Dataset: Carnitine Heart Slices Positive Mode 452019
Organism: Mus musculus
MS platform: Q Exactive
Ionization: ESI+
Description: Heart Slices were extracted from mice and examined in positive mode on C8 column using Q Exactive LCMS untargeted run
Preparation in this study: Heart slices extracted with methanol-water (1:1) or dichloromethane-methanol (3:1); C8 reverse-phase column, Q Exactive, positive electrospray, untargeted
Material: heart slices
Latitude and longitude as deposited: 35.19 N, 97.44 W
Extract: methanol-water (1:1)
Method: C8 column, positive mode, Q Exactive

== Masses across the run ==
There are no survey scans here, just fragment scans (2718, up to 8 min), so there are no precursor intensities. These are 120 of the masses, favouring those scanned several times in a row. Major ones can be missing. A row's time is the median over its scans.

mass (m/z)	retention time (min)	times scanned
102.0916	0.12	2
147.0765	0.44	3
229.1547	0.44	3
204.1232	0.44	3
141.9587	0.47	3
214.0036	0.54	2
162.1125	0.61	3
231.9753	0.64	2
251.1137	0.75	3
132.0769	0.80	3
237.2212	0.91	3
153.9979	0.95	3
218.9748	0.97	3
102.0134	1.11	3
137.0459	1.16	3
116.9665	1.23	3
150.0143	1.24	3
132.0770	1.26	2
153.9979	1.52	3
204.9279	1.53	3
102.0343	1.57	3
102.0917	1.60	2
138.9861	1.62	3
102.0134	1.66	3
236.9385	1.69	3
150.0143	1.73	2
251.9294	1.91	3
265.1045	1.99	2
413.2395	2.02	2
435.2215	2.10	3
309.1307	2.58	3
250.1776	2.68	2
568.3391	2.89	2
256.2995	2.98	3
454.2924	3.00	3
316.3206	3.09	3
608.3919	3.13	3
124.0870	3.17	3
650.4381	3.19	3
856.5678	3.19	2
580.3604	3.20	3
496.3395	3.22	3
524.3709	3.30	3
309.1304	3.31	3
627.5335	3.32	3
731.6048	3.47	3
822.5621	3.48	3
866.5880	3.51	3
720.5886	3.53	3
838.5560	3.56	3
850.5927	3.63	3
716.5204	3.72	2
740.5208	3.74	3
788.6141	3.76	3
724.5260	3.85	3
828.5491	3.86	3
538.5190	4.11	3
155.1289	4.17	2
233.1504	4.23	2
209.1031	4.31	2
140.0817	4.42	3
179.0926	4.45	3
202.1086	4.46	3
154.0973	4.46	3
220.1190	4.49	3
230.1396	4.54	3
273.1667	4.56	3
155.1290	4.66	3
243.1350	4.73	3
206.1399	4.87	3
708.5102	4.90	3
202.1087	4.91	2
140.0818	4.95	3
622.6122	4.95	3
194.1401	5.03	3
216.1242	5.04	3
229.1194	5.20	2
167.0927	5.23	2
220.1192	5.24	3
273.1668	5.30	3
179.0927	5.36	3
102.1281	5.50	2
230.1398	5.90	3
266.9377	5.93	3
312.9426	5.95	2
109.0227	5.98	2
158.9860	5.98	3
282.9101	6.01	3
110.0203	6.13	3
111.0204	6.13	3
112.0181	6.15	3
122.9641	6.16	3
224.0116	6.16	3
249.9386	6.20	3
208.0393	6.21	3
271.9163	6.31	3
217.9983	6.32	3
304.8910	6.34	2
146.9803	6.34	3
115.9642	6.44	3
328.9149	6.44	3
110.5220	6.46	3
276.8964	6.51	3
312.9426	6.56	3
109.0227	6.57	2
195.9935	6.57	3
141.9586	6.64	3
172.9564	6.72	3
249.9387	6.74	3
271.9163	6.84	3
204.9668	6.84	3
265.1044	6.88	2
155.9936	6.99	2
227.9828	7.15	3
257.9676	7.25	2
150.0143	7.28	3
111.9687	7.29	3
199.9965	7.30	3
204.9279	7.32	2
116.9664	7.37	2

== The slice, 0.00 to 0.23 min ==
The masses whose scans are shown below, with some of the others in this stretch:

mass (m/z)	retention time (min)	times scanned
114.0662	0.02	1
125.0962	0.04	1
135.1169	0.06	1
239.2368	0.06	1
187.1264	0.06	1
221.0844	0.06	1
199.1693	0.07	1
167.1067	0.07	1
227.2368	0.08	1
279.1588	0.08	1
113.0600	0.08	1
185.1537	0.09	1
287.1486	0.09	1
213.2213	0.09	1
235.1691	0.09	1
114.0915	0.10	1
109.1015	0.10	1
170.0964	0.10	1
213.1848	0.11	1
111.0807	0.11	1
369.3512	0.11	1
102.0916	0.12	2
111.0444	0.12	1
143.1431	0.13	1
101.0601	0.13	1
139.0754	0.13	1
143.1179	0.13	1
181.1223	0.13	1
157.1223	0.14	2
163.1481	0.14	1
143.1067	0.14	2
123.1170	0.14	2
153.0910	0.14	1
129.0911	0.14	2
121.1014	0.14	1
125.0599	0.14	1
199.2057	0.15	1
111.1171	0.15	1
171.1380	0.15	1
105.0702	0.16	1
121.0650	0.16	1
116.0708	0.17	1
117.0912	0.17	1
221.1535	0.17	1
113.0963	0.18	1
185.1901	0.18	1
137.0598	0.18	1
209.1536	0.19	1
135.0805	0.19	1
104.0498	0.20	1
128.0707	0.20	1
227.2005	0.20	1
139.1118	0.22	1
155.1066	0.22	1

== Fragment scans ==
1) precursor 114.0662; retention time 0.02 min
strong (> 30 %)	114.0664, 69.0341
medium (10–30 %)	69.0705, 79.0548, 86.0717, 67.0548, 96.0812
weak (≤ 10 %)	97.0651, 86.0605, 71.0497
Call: Likely formula C4H7N3O ([M+H]+, ion C4H8N3O+).

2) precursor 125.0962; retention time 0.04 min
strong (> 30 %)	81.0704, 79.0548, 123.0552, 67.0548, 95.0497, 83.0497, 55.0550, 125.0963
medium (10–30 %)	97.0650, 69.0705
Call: Likely formula C8H12O ([M+H]+, ion C8H13O+).
Fragment ions: 125.0963: C8H13O+ (precursor); 97.0650: C6H9O+; 95.0497: C6H7O+; 83.0497: C5H7O+; 81.0704: C6H9+; 79.0548: C6H7+; 69.0705: C5H9+; 67.0548: C5H7+; 55.0550: C4H7+

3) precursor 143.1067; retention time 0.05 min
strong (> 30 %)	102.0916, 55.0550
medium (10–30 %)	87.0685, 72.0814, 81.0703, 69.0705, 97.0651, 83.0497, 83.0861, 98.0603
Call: Likely formula C8H14O2 ([M+H]+, ion C8H15O2+). Much of the strong signal is not assigned to this ion.

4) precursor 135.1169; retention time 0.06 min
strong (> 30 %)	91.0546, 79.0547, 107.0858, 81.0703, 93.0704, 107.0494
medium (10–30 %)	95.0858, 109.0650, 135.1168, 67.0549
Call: The ion is C10H15+.
Fragment ions: 135.1168: C10H15+ (precursor); 107.0858: C8H11+; 95.0858: C7H11+; 93.0704: C7H9+; 91.0546: C7H7+; 81.0703: C6H9+; 79.0547: C6H7+; 67.0549: C5H7+

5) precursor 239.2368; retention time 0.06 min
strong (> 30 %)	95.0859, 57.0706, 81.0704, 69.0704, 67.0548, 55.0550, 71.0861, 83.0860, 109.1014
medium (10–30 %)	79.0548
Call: The ion is C16H31O+. Class: Fatty Acyls.
Fragment ions: 109.1014: C8H13+; 95.0859: C7H11+; 83.0860: C6H11+; 81.0704: C6H9+; 79.0548: C6H7+; 71.0861: C5H11+; 69.0704: C5H9+; 67.0548: C5H7+; 57.0706: C4H9+; 55.0550: C4H7+

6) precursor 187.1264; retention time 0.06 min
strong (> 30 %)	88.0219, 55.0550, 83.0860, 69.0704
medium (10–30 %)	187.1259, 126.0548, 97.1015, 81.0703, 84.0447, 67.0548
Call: Likely 3-cyclohexyl-1,1-dimethylthiourea, CN(C)C(=S)NC1CCCCC1 (C9H18N2S, [M+H]+). A better scan would help confirm this.
Fragment ions: 187.1259: C9H19N2S+ (precursor); 97.1015: C7H13+; 88.0219: C3H6NS+; 83.0860: C6H11+ (piece *C1CCCCC1); 81.0703: C6H9+; 69.0704: C5H9+; 67.0548: C5H7+; 55.0550: C4H7+
Possible structures for C9H18N2S [M+H]+ (probability): 3-cyclohexyl-1,1-dimethylthiourea, CN(C)C(=S)NC1CCCCC1 (73%); something else (27%)

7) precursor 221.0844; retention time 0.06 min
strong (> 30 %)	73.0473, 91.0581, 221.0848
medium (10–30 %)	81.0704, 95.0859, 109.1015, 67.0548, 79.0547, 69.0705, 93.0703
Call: Tentative composition C9H17O4S+. The call may need more than this one scan.
Fragment ions: 221.0848: C9H17O4S+ (precursor); 109.1015: C8H13+; 95.0859: C7H11+; 93.0703: C7H9+; 91.0581: C4H11S+; 81.0704: C6H9+; 79.0547: C6H7+; 69.0705: C5H9+; 67.0548: C5H7+
Possible structures for C9H16O4S [M+H]+ (probability): CS(=O)CCCCCCC(=O)C(=O)O (in silico) (10%); something else (90%)

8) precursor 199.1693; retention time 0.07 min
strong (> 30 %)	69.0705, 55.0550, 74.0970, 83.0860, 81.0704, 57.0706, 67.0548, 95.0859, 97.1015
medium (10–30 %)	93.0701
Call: Likely formula C12H22O2 ([M+H]+, ion C12H23O2+).
Fragment ions: 97.1015: C7H13+; 95.0859: C7H11+; 93.0701: C7H9+; 83.0860: C6H11+; 81.0704: C6H9+; 69.0705: C5H9+; 67.0548: C5H7+; 57.0706: C4H9+; 55.0550: C4H7+

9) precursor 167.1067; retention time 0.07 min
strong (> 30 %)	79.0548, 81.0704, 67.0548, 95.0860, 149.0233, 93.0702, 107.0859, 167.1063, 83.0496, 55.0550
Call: Precursor loses C2H4O2 to 107.0859. By mass alone: 107.0859 C8H11+, 95.0860 C7H11+, 93.0702 C7H9+, 83.0496 C5H7O+, 81.0704 C6H9+, 79.0548 C6H7+, 67.0548 C5H7+, 55.0550 C4H7+.

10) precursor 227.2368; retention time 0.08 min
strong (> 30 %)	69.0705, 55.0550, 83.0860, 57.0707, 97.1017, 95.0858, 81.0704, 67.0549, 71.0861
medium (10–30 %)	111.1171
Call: Likely formula C15H30O ([M+H]+, ion C15H31O+).
Fragment ions: 111.1171: C8H15+; 97.1017: C7H13+; 95.0858: C7H11+; 83.0860: C6H11+; 81.0704: C6H9+; 71.0861: C5H11+; 69.0705: C5H9+; 67.0549: C5H7+; 57.0707: C4H9+; 55.0550: C4H7+

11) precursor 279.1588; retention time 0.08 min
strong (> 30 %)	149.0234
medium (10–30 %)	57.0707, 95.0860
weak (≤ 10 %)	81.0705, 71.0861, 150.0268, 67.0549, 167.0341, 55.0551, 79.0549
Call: [M+H]+ of C16H22O4. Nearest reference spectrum Dibutyl phthalate, CCCCOC(=O)c1ccccc1C(=O)OCCCC; the fit is partial, so an isomer is as likely. Class: Benzenoids > Benzene and substituted derivatives.
Fragment ions: 167.0341: C8H7O4+; 149.0234: C8H5O3+; 95.0860: C7H11+; 81.0705: C6H9+; 79.0549: C6H7+; 67.0549: C5H7+; 57.0707: C4H9+; 55.0551: C4H7+

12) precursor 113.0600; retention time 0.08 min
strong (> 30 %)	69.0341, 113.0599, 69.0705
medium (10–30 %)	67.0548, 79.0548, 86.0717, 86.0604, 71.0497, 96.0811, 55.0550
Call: Tentative composition C6H9O2+. May be an in-source fragment.
Fragment ions: 113.0599: C6H9O2+ (precursor); 71.0497: C4H7O+; 69.0705: C5H9+; 69.0341: C4H5O+; 67.0548: C5H7+; 55.0550: C4H7+

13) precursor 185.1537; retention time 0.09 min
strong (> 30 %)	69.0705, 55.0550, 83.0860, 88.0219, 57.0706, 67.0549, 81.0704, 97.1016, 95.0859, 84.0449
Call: Likely formula C11H20O2 ([M+H]+, ion C11H21O2+).
Fragment ions: 97.1016: C7H13+; 95.0859: C7H11+; 83.0860: C6H11+; 81.0704: C6H9+; 69.0705: C5H9+; 67.0549: C5H7+; 57.0706: C4H9+; 55.0550: C4H7+

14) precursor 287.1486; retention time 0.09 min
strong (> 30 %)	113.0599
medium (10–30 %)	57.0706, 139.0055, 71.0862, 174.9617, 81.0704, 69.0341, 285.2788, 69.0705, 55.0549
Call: Likely formula C14H22O6 ([M+H]+, ion C14H23O6+).
Fragment ions: 113.0599: C6H9O2+; 81.0704: C6H9+; 71.0862: C5H11+; 69.0705: C5H9+; 69.0341: C4H5O+; 57.0706: C4H9+; 55.0549: C4H7+
Possible structures for C14H22O6 [M+H]+ (probability): C=C(C)C(=O)OCCOCCOCCOC(=O)C(=C)C (46%); something else (54%)

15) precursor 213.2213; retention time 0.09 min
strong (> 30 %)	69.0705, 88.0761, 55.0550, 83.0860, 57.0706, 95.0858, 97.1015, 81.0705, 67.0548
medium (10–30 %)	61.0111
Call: By mass alone: 97.1015 C7H13+, 83.0860 C6H11+, 69.0705 C5H9+, 57.0706 C4H9+, 55.0550 C4H7+.

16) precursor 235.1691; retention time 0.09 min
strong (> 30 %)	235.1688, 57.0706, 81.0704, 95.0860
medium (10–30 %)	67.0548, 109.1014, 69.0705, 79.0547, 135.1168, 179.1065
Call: Likely formula C15H22O2 ([M+H]+, ion C15H23O2+).
Fragment ions: 235.1688: C15H23O2+ (precursor); 179.1065: C11H15O2+; 135.1168: C10H15+; 109.1014: C8H13+; 95.0860: C7H11+; 81.0704: C6H9+; 79.0547: C6H7+; 69.0705: C5H9+; 67.0548: C5H7+; 57.0706: C4H9+

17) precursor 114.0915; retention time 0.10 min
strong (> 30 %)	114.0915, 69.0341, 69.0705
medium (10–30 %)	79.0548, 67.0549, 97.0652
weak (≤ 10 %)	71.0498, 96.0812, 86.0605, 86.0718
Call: The ion is C6H12NO+.
Fragment ions: 114.0915: C6H12NO+ (precursor); 97.0652: C6H9O+; 96.0812: C6H10N+; 86.0605: C4H8NO+; 79.0548: C6H7+; 71.0498: C4H7O+; 69.0705: C5H9+; 69.0341: C4H5O+; 67.0549: C5H7+

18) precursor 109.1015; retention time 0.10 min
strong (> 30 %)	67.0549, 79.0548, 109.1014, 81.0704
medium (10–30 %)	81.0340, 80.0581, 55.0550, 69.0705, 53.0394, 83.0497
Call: The ion is C8H13+.
Fragment ions: 109.1014: C8H13+ (precursor); 81.0704: C6H9+; 79.0548: C6H7+; 69.0705: C5H9+; 67.0549: C5H7+; 55.0550: C4H7+; 53.0394: C4H5+

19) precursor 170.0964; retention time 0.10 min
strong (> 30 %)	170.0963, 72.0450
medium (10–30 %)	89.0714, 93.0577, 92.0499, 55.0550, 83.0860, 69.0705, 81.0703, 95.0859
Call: The ion is C12H12N+.

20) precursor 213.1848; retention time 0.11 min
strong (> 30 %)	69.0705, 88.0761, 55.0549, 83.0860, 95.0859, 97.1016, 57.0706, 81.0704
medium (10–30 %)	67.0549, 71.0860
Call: The ion is C13H25O2+.
Fragment ions: 97.1016: C7H13+; 95.0859: C7H11+; 83.0860: C6H11+; 81.0704: C6H9+; 71.0860: C5H11+; 69.0705: C5H9+; 67.0549: C5H7+; 57.0706: C4H9+; 55.0549: C4H7+

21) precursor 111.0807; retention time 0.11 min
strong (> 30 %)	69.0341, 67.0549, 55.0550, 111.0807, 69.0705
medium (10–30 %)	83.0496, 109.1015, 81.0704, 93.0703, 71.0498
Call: Likely formula C7H10O ([M+H]+, ion C7H11O+).
Fragment ions: 111.0807: C7H11O+ (precursor); 93.0703: C7H9+; 83.0496: C5H7O+; 81.0704: C6H9+; 71.0498: C4H7O+; 69.0705: C5H9+; 69.0341: C4H5O+; 67.0549: C5H7+; 55.0550: C4H7+

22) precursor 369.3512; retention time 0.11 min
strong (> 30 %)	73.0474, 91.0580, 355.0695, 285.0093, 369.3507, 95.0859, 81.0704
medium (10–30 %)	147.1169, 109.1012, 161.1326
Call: The ion is C27H45+.

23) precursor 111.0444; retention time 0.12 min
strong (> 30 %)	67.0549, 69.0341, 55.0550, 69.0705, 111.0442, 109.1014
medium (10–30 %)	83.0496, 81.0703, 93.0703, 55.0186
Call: Likely formula C6H6O2 ([M+H]+, ion C6H7O2+).
Fragment ions: 111.0442: C6H7O2+ (precursor); 83.0496: C5H7O+; 69.0341: C4H5O+; 67.0549: C5H7+; 55.0550: C4H7+; 55.0186: C3H3O+
Possible structures for C6H6O2 [M+H]+ (probability): Hydroquinone, Oc1ccc(O)cc1 (16%); Catechol, Oc1ccccc1O (5%); Resorcinol, Oc1cccc(O)c1 (4%); something else (75%)

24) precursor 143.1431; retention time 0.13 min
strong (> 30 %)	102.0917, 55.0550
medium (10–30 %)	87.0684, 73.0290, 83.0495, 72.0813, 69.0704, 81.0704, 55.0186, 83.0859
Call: Likely formula C9H18O ([M+H]+, ion C9H19O+). Much of the strong signal is not assigned to this ion.

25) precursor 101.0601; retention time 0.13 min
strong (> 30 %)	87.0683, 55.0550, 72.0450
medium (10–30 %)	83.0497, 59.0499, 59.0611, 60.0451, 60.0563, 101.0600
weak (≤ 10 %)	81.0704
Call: The ion is C5H9O2+. A better scan would help confirm this.

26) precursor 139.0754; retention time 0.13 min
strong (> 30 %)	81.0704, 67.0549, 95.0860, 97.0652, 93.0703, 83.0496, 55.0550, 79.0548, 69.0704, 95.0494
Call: Precursor loses C2H2O to 97.0652, CO2 to 95.0860, CH2O2 to 93.0703, C2H4O2 to 79.0548. By mass alone: 97.0652 C6H9O+, 95.0860 C7H11+, 95.0494 C6H7O+, 93.0703 C7H9+, 83.0496 C5H7O+, 81.0704 C6H9+, 79.0548 C6H7+, 69.0704 C5H9+, 67.0549 C5H7+, 55.0550 C4H7+.

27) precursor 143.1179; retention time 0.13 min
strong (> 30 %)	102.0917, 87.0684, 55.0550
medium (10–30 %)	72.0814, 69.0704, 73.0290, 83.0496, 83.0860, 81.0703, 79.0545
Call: Tentative composition C7H15N2O+.
Fragment ions: 102.0917: C5H12NO+; 83.0860: C6H11+; 83.0496: C5H7O+; 81.0703: C6H9+; 79.0545: C6H7+; 72.0814: C4H10N+; 69.0704: C5H9+; 55.0550: C4H7+

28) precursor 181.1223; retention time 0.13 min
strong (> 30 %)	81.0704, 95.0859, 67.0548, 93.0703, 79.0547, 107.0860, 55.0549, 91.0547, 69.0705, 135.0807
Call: The ion is C11H17O2+.
Fragment ions: 135.0807: C9H11O+; 107.0860: C8H11+; 95.0859: C7H11+; 93.0703: C7H9+; 91.0547: C7H7+; 81.0704: C6H9+; 79.0547: C6H7+; 69.0705: C5H9+; 67.0548: C5H7+; 55.0549: C4H7+

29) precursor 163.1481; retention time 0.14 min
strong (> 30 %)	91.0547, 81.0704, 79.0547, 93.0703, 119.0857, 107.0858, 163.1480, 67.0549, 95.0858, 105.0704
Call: Elutes with scan 8, and the two masses fit one molecule, C12H22O2, as [M+H]+ there and [M+H-2H2O]+ here. Without that clue: Formula candidates: C12H19+ 0.61. Under C12H19+: assigned product ions: 119.0857 C9H11+, 107.0858 C8H11+, 105.0704 C8H9+, 95.0858 C7H11+, 93.0703 C7H9+, 91.0547 C7H7+, 81.0704 C6H9+, 79.0547 C6H7+, 67.0549 C5H7+. Precursor loses C4H8 to 107.0858, C5H8 to 95.0858.

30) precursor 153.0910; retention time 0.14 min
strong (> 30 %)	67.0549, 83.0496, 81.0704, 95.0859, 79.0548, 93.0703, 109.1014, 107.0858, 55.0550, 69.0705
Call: The ion is C9H13O2+.
Fragment ions: 109.1014: C8H13+; 107.0858: C8H11+; 95.0859: C7H11+; 93.0703: C7H9+; 83.0496: C5H7O+; 81.0704: C6H9+; 79.0548: C6H7+; 69.0705: C5H9+; 67.0549: C5H7+; 55.0550: C4H7+

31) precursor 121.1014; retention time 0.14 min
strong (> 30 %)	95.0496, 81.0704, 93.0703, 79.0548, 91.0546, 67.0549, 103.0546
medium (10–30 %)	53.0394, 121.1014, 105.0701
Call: The ion is C9H13+.
Fragment ions: 121.1014: C9H13+ (precursor); 105.0701: C8H9+; 93.0703: C7H9+; 91.0546: C7H7+; 81.0704: C6H9+; 79.0548: C6H7+; 67.0549: C5H7+; 53.0394: C4H5+

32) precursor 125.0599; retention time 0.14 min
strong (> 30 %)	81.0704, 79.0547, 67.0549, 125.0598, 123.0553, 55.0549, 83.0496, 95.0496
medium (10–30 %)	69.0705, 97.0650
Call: Likely formula C7H8O2 ([M+H]+, ion C7H9O2+).
Fragment ions: 125.0598: C7H9O2+ (precursor); 97.0650: C6H9O+; 95.0496: C6H7O+; 83.0496: C5H7O+; 81.0704: C6H9+; 79.0547: C6H7+; 69.0705: C5H9+; 67.0549: C5H7+; 55.0549: C4H7+
Possible structures for C7H8O2 [M+H]+ (probability): Gastrodigenin, OCc1ccc(O)cc1 (8%); Methylhydroquinone, Cc1cc(O)ccc1O (7%); 3-hydroxybenzyl alcohol, OCc1cccc(O)c1 (4%); Salicyl alcohol, OCc1ccccc1O (3%); something else (78%)

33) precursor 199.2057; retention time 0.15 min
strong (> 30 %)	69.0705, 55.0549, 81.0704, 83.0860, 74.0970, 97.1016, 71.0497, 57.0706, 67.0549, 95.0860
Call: Likely formula C13H26O ([M+H]+, ion C13H27O+).
Fragment ions: 97.1016: C7H13+; 95.0860: C7H11+; 83.0860: C6H11+; 81.0704: C6H9+; 71.0497: C4H7O+; 69.0705: C5H9+; 67.0549: C5H7+; 57.0706: C4H9+; 55.0549: C4H7+

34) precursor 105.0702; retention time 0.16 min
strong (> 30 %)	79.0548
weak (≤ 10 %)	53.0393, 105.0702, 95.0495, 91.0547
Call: The ion is C8H9+.
Fragment ions: 105.0702: C8H9+ (precursor); 91.0547: C7H7+; 79.0548: C6H7+; 53.0393: C4H5+

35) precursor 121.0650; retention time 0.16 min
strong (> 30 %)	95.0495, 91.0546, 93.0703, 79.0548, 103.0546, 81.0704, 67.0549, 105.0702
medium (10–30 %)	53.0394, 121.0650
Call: The ion is C8H9O+. Class: Benzene and substituted derivatives.
Fragment ions: 121.0650: C8H9O+ (precursor); 103.0546: C8H7+; 95.0495: C6H7O+; 93.0703: C7H9+; 91.0546: C7H7+; 79.0548: C6H7+; 67.0549: C5H7+; 53.0394: C4H5+

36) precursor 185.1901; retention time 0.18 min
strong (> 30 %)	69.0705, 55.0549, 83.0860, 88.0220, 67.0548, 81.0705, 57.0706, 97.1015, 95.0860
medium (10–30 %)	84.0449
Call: Likely formula C12H24O ([M+H]+, ion C12H25O+).
Fragment ions: 97.1015: C7H13+; 95.0860: C7H11+; 83.0860: C6H11+; 81.0705: C6H9+; 69.0705: C5H9+; 67.0548: C5H7+; 57.0706: C4H9+; 55.0549: C4H7+

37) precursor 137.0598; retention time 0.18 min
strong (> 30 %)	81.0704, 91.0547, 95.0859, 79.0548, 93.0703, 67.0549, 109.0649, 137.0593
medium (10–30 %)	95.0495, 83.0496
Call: The ion is C8H9O2+.
Fragment ions: 137.0593: C8H9O2+ (precursor); 109.0649: C7H9O+; 95.0495: C6H7O+; 93.0703: C7H9+; 91.0547: C7H7+; 83.0496: C5H7O+; 81.0704: C6H9+; 79.0548: C6H7+; 67.0549: C5H7+

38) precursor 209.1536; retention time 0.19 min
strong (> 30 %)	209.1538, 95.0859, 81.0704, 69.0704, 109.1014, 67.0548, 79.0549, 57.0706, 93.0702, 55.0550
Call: The ion is C13H21O2+.
Fragment ions: 209.1538: C13H21O2+ (precursor); 109.1014: C8H13+; 95.0859: C7H11+; 93.0702: C7H9+; 81.0704: C6H9+; 79.0549: C6H7+; 69.0704: C5H9+; 67.0548: C5H7+; 57.0706: C4H9+; 55.0550: C4H7+

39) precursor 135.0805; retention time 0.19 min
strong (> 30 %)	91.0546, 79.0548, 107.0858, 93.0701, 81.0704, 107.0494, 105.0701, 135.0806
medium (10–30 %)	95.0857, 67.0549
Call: The ion is C9H11O+.
Fragment ions: 135.0806: C9H11O+ (precursor); 107.0858: C8H11+; 107.0494: C7H7O+; 105.0701: C8H9+; 93.0701: C7H9+; 91.0546: C7H7+; 81.0704: C6H9+; 79.0548: C6H7+; 67.0549: C5H7+

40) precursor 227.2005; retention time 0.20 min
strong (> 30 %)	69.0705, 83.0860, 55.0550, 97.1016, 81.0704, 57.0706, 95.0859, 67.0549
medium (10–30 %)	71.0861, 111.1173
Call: The ion is C14H27O2+.
Fragment ions: 111.1173: C8H15+; 97.1016: C7H13+; 95.0859: C7H11+; 83.0860: C6H11+; 81.0704: C6H9+; 71.0861: C5H11+; 69.0705: C5H9+; 67.0549: C5H7+; 57.0706: C4H9+; 55.0550: C4H7+

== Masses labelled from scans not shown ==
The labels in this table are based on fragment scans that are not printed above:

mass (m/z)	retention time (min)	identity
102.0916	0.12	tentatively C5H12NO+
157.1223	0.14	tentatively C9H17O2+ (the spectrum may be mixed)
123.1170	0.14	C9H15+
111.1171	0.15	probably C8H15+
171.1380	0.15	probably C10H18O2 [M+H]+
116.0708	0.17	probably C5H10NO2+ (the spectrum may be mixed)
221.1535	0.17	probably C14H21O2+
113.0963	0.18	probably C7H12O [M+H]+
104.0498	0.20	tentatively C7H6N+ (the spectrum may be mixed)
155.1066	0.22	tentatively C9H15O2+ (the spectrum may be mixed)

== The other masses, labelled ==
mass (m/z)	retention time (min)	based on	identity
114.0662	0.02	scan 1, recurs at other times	probably C4H7N3O [M+H]+ (perhaps background, or a peak's tail)
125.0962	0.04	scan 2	probably C8H12O [M+H]+
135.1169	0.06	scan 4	C10H15+
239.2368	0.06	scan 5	C16H31O+
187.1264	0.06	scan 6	likely 3-cyclohexyl-1,1-dimethylthiourea, C9H18N2S [M+H]+
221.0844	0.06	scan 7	tentatively C9H17O4S+
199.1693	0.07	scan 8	probably C12H22O2 [M+H]+
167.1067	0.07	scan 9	not assigned
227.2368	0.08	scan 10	probably C15H30O [M+H]+
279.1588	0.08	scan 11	tentatively Dibutyl phthalate or an isomer, C16H22O4 [M+H]+, usually a lab contaminant
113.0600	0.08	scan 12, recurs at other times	tentatively C6H9O2+ (perhaps background, or a peak's tail)
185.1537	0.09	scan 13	probably C11H20O2 [M+H]+
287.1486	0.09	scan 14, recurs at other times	probably C14H22O6 [M+H]+ (perhaps background, or a peak's tail)
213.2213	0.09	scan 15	not assigned
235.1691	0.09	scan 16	probably C15H22O2 [M+H]+
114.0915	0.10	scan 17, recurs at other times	C6H12NO+ (perhaps background, or a peak's tail)
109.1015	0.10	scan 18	C8H13+
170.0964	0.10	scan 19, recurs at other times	probably C12H12N+ (perhaps background, or a peak's tail)
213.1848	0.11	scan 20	C13H25O2+
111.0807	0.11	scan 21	probably C7H10O [M+H]+
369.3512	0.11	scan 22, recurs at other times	probably C27H45+ (perhaps background, or a peak's tail)
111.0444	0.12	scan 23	probably C6H6O2 [M+H]+
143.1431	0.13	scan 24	probably C9H18O [M+H]+ (the spectrum may be mixed)
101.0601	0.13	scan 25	probably C5H9O2+
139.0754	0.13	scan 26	not assigned
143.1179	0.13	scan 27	tentatively C7H15N2O+
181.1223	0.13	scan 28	C11H17O2+
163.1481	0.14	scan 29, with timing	probably [M+H-2H2O]+ of the molecule that gives 199.1693 (C12H22O2)
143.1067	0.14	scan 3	probably C8H14O2 [M+H]+ (the spectrum may be mixed)
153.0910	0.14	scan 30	C9H13O2+
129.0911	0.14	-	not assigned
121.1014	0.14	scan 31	C9H13+
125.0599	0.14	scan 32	probably C7H8O2 [M+H]+
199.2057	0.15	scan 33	probably C13H26O [M+H]+
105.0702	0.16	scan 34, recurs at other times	C8H9+ (perhaps background, or a peak's tail)
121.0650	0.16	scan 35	C8H9O+
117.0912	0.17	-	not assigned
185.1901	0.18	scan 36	probably C12H24O [M+H]+
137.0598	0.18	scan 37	C8H9O2+
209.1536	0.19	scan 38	C13H21O2+
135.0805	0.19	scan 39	C9H11O+
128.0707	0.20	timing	probably [M+NH4]+ of the molecule that gives 111.0444 (C6H6O2)
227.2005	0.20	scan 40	C14H27O2+
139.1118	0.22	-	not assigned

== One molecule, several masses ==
- At 0.07 min, 2 masses probably come from one molecule, C12H22O2: 199.1693 [M+H]+ and 163.1481 [M+H-2H2O]+.
- At 0.12 min, 2 masses probably come from one molecule, C6H6O2: 111.0444 [M+H]+ and 128.0707 [M+NH4]+.